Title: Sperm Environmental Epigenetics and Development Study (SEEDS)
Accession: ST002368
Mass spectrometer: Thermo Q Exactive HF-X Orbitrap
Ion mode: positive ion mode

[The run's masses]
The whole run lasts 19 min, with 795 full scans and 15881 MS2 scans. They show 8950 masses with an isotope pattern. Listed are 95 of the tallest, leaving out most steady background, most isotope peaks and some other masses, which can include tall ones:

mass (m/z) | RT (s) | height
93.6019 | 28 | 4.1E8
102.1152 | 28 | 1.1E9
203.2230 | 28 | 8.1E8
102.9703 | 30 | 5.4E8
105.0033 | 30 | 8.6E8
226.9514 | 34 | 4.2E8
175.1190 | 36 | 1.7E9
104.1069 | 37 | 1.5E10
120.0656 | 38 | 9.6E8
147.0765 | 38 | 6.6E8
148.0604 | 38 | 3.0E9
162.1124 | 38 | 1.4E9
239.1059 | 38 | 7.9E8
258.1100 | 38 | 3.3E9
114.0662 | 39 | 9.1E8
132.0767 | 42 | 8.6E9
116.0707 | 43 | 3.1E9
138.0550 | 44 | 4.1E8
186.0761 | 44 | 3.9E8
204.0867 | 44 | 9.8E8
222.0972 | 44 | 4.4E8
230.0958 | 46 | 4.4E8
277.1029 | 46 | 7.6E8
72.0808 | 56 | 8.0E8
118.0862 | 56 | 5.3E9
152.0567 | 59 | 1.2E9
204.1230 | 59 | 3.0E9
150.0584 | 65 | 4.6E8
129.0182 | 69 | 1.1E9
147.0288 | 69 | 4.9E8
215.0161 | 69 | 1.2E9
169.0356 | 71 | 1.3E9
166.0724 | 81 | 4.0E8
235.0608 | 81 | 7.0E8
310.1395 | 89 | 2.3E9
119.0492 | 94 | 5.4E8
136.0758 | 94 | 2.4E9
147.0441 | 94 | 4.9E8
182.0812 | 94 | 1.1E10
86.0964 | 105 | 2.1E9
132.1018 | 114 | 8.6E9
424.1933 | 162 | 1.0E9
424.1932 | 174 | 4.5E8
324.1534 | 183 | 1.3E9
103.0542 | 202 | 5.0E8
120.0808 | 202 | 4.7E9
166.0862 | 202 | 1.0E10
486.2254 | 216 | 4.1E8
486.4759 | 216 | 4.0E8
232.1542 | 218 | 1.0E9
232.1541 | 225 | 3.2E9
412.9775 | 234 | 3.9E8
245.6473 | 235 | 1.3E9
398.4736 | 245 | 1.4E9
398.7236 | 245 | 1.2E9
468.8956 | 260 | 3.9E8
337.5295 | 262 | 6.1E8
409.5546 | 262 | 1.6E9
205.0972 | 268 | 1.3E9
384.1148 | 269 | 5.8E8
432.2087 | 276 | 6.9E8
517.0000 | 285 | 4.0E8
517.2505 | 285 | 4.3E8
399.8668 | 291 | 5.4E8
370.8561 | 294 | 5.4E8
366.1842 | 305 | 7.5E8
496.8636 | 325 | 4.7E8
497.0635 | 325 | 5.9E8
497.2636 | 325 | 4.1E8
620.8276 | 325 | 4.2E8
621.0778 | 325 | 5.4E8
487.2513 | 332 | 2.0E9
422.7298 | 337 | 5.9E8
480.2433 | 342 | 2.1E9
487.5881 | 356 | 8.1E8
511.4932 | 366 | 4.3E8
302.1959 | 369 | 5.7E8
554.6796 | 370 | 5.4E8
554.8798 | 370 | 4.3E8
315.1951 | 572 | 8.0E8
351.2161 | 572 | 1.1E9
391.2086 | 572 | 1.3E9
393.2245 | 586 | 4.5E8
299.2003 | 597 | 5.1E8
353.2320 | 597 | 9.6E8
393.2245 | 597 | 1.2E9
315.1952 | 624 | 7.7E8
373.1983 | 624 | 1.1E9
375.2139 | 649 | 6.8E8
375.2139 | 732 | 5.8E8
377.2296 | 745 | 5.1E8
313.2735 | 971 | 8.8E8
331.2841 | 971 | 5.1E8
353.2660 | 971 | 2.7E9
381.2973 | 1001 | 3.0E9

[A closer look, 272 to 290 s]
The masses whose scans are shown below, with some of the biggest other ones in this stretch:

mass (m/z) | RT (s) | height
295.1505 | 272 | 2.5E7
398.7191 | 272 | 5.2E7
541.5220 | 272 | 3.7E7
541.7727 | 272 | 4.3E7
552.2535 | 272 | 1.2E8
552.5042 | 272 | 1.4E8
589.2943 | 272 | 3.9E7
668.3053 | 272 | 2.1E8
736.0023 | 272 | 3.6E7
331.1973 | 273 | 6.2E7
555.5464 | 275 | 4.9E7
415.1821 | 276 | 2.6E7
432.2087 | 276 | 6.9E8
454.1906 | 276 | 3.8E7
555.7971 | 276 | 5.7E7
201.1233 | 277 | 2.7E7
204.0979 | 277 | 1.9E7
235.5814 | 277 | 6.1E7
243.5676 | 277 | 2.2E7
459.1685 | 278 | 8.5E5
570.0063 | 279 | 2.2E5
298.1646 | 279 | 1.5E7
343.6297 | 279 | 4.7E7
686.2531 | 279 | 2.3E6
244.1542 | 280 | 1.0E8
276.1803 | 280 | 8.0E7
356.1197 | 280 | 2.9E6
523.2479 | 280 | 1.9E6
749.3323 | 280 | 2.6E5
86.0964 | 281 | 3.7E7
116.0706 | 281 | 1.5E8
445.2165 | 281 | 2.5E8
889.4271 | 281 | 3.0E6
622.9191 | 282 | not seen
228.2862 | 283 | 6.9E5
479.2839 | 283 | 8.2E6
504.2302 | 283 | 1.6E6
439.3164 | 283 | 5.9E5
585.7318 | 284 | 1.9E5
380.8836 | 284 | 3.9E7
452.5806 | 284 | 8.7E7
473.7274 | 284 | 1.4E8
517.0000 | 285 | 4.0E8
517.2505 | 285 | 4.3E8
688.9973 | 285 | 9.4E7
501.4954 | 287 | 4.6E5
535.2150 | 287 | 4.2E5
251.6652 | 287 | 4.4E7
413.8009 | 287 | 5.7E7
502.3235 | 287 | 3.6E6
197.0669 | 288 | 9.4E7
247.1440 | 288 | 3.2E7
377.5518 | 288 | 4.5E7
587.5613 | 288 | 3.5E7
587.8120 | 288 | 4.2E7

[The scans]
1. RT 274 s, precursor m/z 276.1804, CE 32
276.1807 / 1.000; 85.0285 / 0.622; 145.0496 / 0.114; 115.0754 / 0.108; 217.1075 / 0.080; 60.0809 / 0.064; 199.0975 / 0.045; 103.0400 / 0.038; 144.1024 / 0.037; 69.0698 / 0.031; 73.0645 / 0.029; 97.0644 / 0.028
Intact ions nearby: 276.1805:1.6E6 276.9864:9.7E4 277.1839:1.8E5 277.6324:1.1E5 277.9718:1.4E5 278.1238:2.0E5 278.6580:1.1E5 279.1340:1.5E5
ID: acylcarnitine; CAR 6:0;O; C13H25NO5; [M+H]+. The places of the oxygens and of any double bond are not determined.
Peak formulas, by exact mass: 276.1807 C13H26NO5+ precursor; 217.1075 C10H17O5+ loss of C3H9N; 199.0975 C10H15O4+; 145.0496 C6H9O4+; 144.1024 C7H14NO2+; 115.0754 C6H11O2+; 103.0400 C4H7O3+; 97.0644 C6H9O+; 85.0285 C4H5O2+; 73.0645 C4H9O+; 69.0698 C5H9+; 60.0809 C3H10N+

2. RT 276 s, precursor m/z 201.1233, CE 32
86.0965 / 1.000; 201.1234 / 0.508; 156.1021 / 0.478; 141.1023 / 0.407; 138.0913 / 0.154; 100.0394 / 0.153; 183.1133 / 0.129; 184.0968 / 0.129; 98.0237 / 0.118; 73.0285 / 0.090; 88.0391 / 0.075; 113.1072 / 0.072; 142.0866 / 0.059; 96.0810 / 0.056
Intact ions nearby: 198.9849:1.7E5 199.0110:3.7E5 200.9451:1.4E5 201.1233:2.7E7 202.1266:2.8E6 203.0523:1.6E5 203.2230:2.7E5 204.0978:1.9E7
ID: Best ion formula, uncertain: C9H17N2O3+. Confidence 0.89.
Peak formulas, by exact mass: 201.1234 C9H17N2O3+ precursor; 184.0968 C9H14NO3+ loss of NH3; 183.1133 C9H15N2O2+ loss of H2O; 156.1021 C8H14NO2+ loss of CH3NO; 142.0866 C7H12NO2+ loss of C2H5NO; 141.1023 C7H13N2O+ loss of C2H4O2; 138.0913 C8H12NO+ loss of CH5NO2; 113.1072 C6H13N2+ loss of C3H4O3; 100.0394 C4H6NO2+; 98.0237 C4H4NO2+; 96.0810 C6H10N+; 88.0391 C3H6NO2+; 86.0965 C5H12N+; 73.0285 C3H5O2+

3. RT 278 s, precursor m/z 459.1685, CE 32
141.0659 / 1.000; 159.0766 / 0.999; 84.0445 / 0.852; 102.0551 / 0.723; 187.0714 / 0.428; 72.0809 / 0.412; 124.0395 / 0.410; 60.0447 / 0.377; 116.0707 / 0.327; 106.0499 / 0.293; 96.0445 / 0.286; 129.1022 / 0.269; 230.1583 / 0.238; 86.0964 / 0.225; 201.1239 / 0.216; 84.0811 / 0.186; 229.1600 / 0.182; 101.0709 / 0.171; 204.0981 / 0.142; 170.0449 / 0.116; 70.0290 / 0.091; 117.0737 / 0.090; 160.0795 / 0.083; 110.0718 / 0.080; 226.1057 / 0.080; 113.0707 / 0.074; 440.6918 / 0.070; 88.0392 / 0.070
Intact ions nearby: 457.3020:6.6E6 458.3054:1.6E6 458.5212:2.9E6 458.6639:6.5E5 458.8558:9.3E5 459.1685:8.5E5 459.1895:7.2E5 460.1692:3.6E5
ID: By mass alone: 170.0449 C7H8NO4+, 159.0766 C6H11N2O3+, 141.0659 C6H9N2O2+, 129.1022 C6H13N2O+, 124.0395 C6H6NO2+, 116.0707 C5H10NO2+, 113.0707 C5H9N2O+, 106.0499 C3H8NO3+, 102.0551 C4H8NO2+, 101.0709 C4H9N2O+, 96.0445 C5H6NO+, 88.0392 C3H6NO2+, 86.0964 C5H12N+, 84.0811 C5H10N+, 84.0445 C4H6NO+, 72.0809 C4H10N+, 70.0290 C3H4NO+, 60.0447 C2H6NO+. No formula scored well. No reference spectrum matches. The spectrum may be mixed.

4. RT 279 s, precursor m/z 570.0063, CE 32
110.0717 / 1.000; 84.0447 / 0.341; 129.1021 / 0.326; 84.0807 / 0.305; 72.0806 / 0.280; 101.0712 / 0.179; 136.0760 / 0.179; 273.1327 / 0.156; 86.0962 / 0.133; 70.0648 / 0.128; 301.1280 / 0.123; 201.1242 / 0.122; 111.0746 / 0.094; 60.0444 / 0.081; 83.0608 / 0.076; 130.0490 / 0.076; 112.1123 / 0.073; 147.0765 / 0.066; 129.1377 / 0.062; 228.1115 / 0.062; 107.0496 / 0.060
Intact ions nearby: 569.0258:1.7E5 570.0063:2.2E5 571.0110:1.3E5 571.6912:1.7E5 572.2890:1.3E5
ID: By mass alone: 147.0765 C5H11N2O3+, 136.0760 C8H10NO+, 129.1021 C6H13N2O+, 112.1123 C7H14N+, 110.0717 C5H8N3+, 107.0496 C7H7O+, 101.0712 C4H9N2O+, 86.0962 C5H12N+, 84.0807 C5H10N+, 84.0447 C4H6NO+, 83.0608 C4H7N2+, 72.0806 C4H10N+, 70.0648 C4H8N+, 60.0444 C2H6NO+. No formula scored well. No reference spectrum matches.

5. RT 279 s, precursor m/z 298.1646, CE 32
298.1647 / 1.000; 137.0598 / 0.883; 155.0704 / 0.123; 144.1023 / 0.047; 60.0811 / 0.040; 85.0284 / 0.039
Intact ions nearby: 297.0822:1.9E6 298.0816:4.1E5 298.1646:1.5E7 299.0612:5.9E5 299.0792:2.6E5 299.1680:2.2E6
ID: Composition C15H24NO5+; not identified further. Confidence 0.99.
Peak formulas, by exact mass: 298.1647 C15H24NO5+ precursor; 155.0704 C8H11O3+; 144.1023 C7H14NO2+; 137.0598 C8H9O2+; 85.0284 C4H5O2+; 60.0811 C3H10N+

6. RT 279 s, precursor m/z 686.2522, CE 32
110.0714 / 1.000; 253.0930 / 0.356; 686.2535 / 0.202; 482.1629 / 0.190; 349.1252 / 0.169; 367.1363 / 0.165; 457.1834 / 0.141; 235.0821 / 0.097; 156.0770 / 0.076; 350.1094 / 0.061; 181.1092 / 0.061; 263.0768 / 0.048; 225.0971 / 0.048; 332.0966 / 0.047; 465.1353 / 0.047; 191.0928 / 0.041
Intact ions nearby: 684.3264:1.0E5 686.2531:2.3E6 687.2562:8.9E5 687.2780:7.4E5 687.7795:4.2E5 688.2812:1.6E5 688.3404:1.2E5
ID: C29H36N9O11+; most likely C29H35N9O11 as [M+H]+. No structure assigned. Confidence 0.99. Likely class: Polypeptides.
Candidates for C29H35N9O11 [M+H]+, with the chance of each: NC(=O)CC(N)C(=O)NC(CC(=O)O)C(=O)NC(Cc1cnc[nH]1)C(=O)NC(CC(=O)O)C(=O)NC(Cc1c[nH]c2ccccc12)C(=O)O (in silico) (0.11); none of these (0.89)
Peak formulas, by exact mass: 686.2535 C29H36N9O11+ precursor; 482.1629 C18H24N7O9+; 253.0930 C10H13N4O4+; 225.0971 C8H17O7+; 191.0928 C9H11N4O+; 181.1092 C8H13N4O+; 156.0770 C6H10N3O2+; 110.0714 C5H8N3+

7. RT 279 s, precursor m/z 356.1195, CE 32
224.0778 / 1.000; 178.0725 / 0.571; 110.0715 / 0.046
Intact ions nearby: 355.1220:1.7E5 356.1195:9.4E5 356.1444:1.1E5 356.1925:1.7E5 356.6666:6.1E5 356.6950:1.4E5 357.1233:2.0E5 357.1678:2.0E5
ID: C13H18N5O7+; most likely C13H17N5O7 as [M+H]+. No structure assigned. Confidence 0.99.
Candidates for C13H17N5O7 [M+H]+, with the chance of each: CC(Nc1nc(O)c2ncn(C3OC(CO)C(O)C3O)c2n1)C(=O)O (0.29); none of these (0.71)
Peak formulas, by exact mass: 224.0778 C8H10N5O3+; 178.0725 C7H8N5O+; 110.0715 C5H8N3+

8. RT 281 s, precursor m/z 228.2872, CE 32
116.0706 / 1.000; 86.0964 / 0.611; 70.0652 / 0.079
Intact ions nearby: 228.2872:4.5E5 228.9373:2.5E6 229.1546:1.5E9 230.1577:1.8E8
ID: No formula scored well. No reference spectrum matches. The spectrum may be mixed.

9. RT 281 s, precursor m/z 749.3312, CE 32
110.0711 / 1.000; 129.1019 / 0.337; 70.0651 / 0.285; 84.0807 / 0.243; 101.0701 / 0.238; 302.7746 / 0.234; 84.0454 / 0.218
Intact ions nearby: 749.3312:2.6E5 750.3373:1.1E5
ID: By mass alone: 129.1019 C6H13N2O+, 110.0711 C5H8N3+, 84.0807 C5H10N+, 70.0651 C4H8N+. No formula scored well. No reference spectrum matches.

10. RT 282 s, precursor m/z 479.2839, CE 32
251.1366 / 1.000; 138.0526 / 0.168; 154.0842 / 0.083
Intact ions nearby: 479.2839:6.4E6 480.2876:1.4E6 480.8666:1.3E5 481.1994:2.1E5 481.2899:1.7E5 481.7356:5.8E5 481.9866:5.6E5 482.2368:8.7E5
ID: Composition C22H40N4NaO6+; not identified further. Confidence 0.97. Likely class: Carboxylic acids and derivatives.
Peak formulas, by exact mass: 251.1366 C11H20N2NaO3+; 154.0842 C6H13NNaO2+; 138.0526 C5H9NNaO2+

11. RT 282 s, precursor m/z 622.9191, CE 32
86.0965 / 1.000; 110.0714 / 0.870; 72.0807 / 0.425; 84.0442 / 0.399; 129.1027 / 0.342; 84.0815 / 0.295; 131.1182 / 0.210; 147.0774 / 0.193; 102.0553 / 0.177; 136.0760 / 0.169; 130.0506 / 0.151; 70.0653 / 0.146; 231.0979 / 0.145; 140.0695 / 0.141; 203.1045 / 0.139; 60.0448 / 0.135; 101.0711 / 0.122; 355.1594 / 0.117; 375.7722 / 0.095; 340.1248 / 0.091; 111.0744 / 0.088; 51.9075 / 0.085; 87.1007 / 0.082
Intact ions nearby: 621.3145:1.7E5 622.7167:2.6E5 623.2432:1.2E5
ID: By mass alone: 136.0760 C8H10NO+, 131.1182 C6H15N2O+, 129.1027 C6H13N2O+, 110.0714 C5H8N3+, 102.0553 C4H8NO2+, 101.0711 C4H9N2O+, 86.0965 C5H12N+, 84.0442 C4H6NO+, 72.0807 C4H10N+, 70.0653 C4H8N+, 60.0448 C2H6NO+. No formula scored well. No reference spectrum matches.

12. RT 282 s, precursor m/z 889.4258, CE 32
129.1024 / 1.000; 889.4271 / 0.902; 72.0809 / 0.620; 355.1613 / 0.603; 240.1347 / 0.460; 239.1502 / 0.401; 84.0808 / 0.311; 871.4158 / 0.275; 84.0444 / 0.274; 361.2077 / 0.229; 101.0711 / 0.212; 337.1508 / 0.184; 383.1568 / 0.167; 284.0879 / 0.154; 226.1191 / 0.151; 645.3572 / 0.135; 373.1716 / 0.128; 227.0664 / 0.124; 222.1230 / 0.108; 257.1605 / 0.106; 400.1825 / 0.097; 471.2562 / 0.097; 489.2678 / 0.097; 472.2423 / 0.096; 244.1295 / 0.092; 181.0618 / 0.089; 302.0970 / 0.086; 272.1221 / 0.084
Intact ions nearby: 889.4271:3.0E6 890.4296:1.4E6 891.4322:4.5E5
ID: C36H61N10O16+; most likely C36H60N10O16 as [M+H]+. No structure assigned. Confidence 0.98. Likely class: Carboxylic acids and derivatives.
Peak formulas, by exact mass: 889.4271 C36H61N10O16+ precursor; 871.4158 C36H59N10O15+ loss of H2O; 472.2423 C21H30N9O4+; 361.2077 C15H29N4O6+; 302.0970 C23H12N+; 284.0879 C11H14N3O6+; 257.1605 C11H21N4O3+; 244.1295 C10H18N3O4+; 240.1347 C11H18N3O3+; 239.1502 C11H19N4O2+; 227.0664 C9H11N2O5+; 226.1191 C10H16N3O3+; 222.1230 C11H16N3O2+; 181.0618 C8H9N2O3+; 129.1024 C6H13N2O+; 101.0711 C4H9N2O+; 84.0808 C5H10N+; 84.0444 C4H6NO+; 72.0809 C4H10N+

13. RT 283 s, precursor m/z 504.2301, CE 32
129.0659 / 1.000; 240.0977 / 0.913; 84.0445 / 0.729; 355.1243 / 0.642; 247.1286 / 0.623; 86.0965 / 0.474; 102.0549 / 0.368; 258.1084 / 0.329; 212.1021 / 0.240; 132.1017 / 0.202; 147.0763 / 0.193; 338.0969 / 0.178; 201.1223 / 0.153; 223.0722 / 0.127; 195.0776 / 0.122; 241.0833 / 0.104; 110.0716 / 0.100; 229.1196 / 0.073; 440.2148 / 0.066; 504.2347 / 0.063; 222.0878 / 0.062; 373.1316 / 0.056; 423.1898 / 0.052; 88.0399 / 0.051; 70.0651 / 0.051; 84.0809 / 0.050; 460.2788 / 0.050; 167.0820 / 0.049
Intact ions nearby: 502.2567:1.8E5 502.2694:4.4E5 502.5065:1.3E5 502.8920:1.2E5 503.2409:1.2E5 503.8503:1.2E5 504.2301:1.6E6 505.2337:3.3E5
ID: C20H34N5O10+; most likely C20H33N5O10 as [M+H]+. No structure assigned. Confidence 0.99. Likely class: Polypeptides.
Peak formulas, by exact mass: 504.2347 C20H34N5O10+ precursor; 440.2148 C19H30N5O7+ loss of CH2O2 + H2O; 355.1243 C14H19N4O7+; 338.0969 C11H18N2O10+•; 258.1084 C10H16N3O5+; 247.1286 C10H19N2O5+; 240.0977 C10H14N3O4+; 223.0722 C10H11N2O4+; 222.0878 C10H12N3O3+; 167.0820 C8H11N2O2+; 147.0763 C5H11N2O3+; 132.1017 C6H14NO2+; 129.0659 C5H9N2O2+; 110.0716 C5H8N3+; 102.0549 C4H8NO2+; 88.0399 C3H6NO2+; 86.0965 C5H12N+; 84.0809 C5H10N+; 84.0445 C4H6NO+; 70.0651 C4H8N+

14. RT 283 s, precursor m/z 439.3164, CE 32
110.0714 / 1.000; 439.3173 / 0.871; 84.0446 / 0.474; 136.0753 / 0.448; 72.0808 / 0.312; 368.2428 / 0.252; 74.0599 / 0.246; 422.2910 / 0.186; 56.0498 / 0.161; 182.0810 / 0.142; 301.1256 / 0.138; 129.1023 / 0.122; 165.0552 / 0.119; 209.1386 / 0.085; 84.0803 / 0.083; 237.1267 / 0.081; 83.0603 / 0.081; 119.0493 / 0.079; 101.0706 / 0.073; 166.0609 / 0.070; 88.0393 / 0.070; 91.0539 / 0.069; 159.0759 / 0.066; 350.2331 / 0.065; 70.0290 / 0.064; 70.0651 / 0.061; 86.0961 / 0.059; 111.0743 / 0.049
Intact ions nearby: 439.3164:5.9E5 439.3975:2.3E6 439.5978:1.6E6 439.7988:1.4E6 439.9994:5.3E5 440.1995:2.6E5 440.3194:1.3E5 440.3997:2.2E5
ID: By mass alone: 159.0759 C6H11N2O3+, 129.1023 C6H13N2O+, 110.0714 C5H8N3+, 101.0706 C4H9N2O+, 91.0539 C7H7+, 88.0393 C3H6NO2+, 86.0961 C5H12N+, 84.0803 C5H10N+, 84.0446 C4H6NO+, 83.0603 C4H7N2+, 74.0599 C3H8NO+, 72.0808 C4H10N+, 70.0651 C4H8N+, 70.0290 C3H4NO+, 56.0498 C3H6N+. No formula scored well. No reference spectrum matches. The spectrum may be mixed.

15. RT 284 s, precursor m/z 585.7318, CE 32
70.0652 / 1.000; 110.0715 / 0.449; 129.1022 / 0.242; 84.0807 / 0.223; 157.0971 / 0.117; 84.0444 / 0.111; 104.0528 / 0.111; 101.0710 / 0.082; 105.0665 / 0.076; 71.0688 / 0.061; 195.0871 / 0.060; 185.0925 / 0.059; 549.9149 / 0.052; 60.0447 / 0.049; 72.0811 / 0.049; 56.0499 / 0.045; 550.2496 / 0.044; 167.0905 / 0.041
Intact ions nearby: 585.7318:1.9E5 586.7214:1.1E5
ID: By mass alone: 157.0971 C7H13N2O2+, 129.1022 C6H13N2O+, 110.0715 C5H8N3+, 105.0665 C3H9N2O2+, 101.0710 C4H9N2O+, 84.0807 C5H10N+, 84.0444 C4H6NO+, 70.0652 C4H8N+. No formula scored well. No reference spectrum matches.

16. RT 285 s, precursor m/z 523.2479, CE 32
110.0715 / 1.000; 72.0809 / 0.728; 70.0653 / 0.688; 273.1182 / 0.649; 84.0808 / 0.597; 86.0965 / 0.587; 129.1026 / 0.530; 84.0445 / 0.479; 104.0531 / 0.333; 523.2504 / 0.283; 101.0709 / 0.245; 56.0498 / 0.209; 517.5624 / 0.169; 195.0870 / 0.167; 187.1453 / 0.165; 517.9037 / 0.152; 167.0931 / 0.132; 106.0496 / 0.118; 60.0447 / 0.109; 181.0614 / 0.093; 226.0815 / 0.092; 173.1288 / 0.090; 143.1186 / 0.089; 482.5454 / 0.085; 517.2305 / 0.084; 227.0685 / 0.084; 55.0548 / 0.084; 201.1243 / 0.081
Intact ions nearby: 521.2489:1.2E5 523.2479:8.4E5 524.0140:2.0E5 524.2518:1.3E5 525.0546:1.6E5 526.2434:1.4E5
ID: By mass alone: 173.1288 C8H17N2O2+, 167.0931 C7H11N4O+, 143.1186 C7H15N2O+, 129.1026 C6H13N2O+, 110.0715 C5H8N3+, 106.0496 C3H8NO3+, 101.0709 C4H9N2O+, 86.0965 C5H12N+, 84.0808 C5H10N+, 84.0445 C4H6NO+, 72.0809 C4H10N+, 70.0653 C4H8N+, 60.0447 C2H6NO+, 56.0498 C3H6N+, 55.0548 C4H7+. No formula scored well. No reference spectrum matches.

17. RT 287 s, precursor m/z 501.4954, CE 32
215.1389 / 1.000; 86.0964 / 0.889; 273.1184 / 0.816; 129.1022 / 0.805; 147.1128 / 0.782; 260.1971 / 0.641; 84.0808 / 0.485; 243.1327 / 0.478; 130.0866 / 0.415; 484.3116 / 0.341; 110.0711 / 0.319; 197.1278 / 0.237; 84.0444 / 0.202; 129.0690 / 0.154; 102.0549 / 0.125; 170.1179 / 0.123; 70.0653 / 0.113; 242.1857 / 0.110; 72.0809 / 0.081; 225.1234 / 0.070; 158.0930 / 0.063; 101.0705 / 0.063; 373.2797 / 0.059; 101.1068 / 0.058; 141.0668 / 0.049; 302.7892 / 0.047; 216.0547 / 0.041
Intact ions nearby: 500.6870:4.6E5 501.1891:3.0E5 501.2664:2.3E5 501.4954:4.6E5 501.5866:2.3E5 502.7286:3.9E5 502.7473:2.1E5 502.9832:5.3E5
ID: By mass alone: 170.1179 C9H16NO2+, 147.1128 C6H15N2O2+, 130.0866 C6H12NO2+, 129.1022 C6H13N2O+, 110.0711 C5H8N3+, 102.0549 C4H8NO2+, 101.0705 C4H9N2O+, 86.0964 C5H12N+, 84.0808 C5H10N+, 84.0444 C4H6NO+, 72.0809 C4H10N+, 70.0653 C4H8N+. No formula scored well. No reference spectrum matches. The spectrum may be mixed.

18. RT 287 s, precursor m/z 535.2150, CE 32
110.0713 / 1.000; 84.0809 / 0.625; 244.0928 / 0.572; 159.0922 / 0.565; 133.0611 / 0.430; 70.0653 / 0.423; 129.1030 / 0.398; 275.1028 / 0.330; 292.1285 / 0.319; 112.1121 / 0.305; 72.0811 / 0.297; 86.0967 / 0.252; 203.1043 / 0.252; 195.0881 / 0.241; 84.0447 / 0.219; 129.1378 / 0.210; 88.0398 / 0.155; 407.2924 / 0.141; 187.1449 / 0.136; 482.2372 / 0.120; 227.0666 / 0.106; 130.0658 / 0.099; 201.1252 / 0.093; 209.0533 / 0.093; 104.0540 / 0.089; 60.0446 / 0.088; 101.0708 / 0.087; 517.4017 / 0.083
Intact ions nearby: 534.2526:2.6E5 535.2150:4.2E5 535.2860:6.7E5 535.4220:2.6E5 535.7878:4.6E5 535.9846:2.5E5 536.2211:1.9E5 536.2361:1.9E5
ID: By mass alone: 159.0922 C10H11N2+, 130.0658 C9H8N+, 112.1121 C7H14N+, 110.0713 C5H8N3+, 101.0708 C4H9N2O+, 88.0398 C3H6NO2+, 86.0967 C5H12N+, 84.0809 C5H10N+, 84.0447 C4H6NO+, 72.0811 C4H10N+, 70.0653 C4H8N+, 60.0446 C2H6NO+. Formula candidates: C23H31N6O9+, score 0.15. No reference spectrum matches. The spectrum may be mixed.

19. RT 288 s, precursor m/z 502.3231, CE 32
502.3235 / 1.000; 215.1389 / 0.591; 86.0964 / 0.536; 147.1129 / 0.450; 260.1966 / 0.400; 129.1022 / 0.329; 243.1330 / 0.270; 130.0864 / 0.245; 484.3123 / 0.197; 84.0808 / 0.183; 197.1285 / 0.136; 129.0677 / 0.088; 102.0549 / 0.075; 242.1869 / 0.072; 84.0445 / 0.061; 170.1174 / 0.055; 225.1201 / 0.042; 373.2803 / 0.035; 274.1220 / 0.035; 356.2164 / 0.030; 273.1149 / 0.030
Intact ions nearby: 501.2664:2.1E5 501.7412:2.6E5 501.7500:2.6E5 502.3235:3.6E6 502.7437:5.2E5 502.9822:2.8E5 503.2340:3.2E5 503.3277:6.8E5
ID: C23H44N5O7+; most likely C23H43N5O7 as [M+H]+. No structure assigned. Confidence 0.98. Likely class: Polypeptides.
Peak formulas, by exact mass: 502.3235 C23H44N5O7+ precursor; 484.3123 C23H42N5O6+ loss of H2O; 373.2803 C18H37N4O4+; 274.1220 C19H16NO+; 260.1966 C12H26N3O3+; 243.1330 C9H17N5O3+•; 242.1869 C12H24N3O2+; 225.1201 C6H17N4O5+; 215.1389 C10H19N2O3+; 197.1285 C10H17N2O2+; 170.1174 C9H16NO2+; 147.1129 C6H15N2O2+; 130.0864 C6H12NO2+; 129.1022 C6H13N2O+; 102.0549 C4H8NO2+; 86.0964 C5H12N+; 84.0808 C5H10N+; 84.0445 C4H6NO+

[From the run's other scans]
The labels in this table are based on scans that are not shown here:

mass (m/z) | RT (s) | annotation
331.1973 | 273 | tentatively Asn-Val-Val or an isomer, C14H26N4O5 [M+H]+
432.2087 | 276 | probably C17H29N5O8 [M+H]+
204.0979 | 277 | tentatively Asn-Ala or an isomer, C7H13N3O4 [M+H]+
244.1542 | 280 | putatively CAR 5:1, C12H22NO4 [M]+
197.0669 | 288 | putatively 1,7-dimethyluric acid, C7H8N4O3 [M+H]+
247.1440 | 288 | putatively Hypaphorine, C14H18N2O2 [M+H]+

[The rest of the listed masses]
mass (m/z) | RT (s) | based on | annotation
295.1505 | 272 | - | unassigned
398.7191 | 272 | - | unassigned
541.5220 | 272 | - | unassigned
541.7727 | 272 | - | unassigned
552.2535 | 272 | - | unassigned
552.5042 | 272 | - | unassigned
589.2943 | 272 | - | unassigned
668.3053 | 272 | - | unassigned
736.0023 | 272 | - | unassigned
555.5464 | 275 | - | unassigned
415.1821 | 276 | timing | probably [M+H-NH3]+ of the molecule that gives 432.2087 (C17H29N5O8)
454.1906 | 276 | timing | probably [M+Na]+ of the molecule that gives 432.2087 (C17H29N5O8)
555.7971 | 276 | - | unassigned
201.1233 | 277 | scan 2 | tentatively C9H17N2O3+
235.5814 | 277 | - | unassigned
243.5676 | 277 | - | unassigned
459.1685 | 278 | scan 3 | unassigned
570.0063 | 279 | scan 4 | unassigned
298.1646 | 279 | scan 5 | C15H24NO5+
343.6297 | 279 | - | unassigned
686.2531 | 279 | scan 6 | probably C29H35N9O11 [M+H]+
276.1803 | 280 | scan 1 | CAR 6:0;O, C13H25NO5 [M+H]+
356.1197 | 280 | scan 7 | probably C13H17N5O7 [M+H]+
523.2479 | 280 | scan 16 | unassigned
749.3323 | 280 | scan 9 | unassigned
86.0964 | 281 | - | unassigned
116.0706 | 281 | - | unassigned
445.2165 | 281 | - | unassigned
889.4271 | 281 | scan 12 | probably C36H60N10O16 [M+H]+
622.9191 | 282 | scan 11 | unassigned
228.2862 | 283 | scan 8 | unassigned
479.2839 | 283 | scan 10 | C22H40N4NaO6+
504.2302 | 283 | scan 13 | probably C20H33N5O10 [M+H]+
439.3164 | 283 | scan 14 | unassigned
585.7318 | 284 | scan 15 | unassigned
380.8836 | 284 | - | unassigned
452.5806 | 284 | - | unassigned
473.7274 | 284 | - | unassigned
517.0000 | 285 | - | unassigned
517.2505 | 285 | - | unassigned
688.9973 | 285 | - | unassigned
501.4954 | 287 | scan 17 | unassigned
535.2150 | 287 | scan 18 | unassigned
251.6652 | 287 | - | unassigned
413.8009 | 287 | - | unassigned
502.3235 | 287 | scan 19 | probably C23H43N5O7 [M+H]+
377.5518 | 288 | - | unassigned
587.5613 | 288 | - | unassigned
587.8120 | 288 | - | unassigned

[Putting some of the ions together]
- At 276 s, 3 masses probably come from one molecule, C17H29N5O8: 432.2087 [M+H]+, 454.1906 [M+Na]+ and 415.1821 [M+H-NH3]+.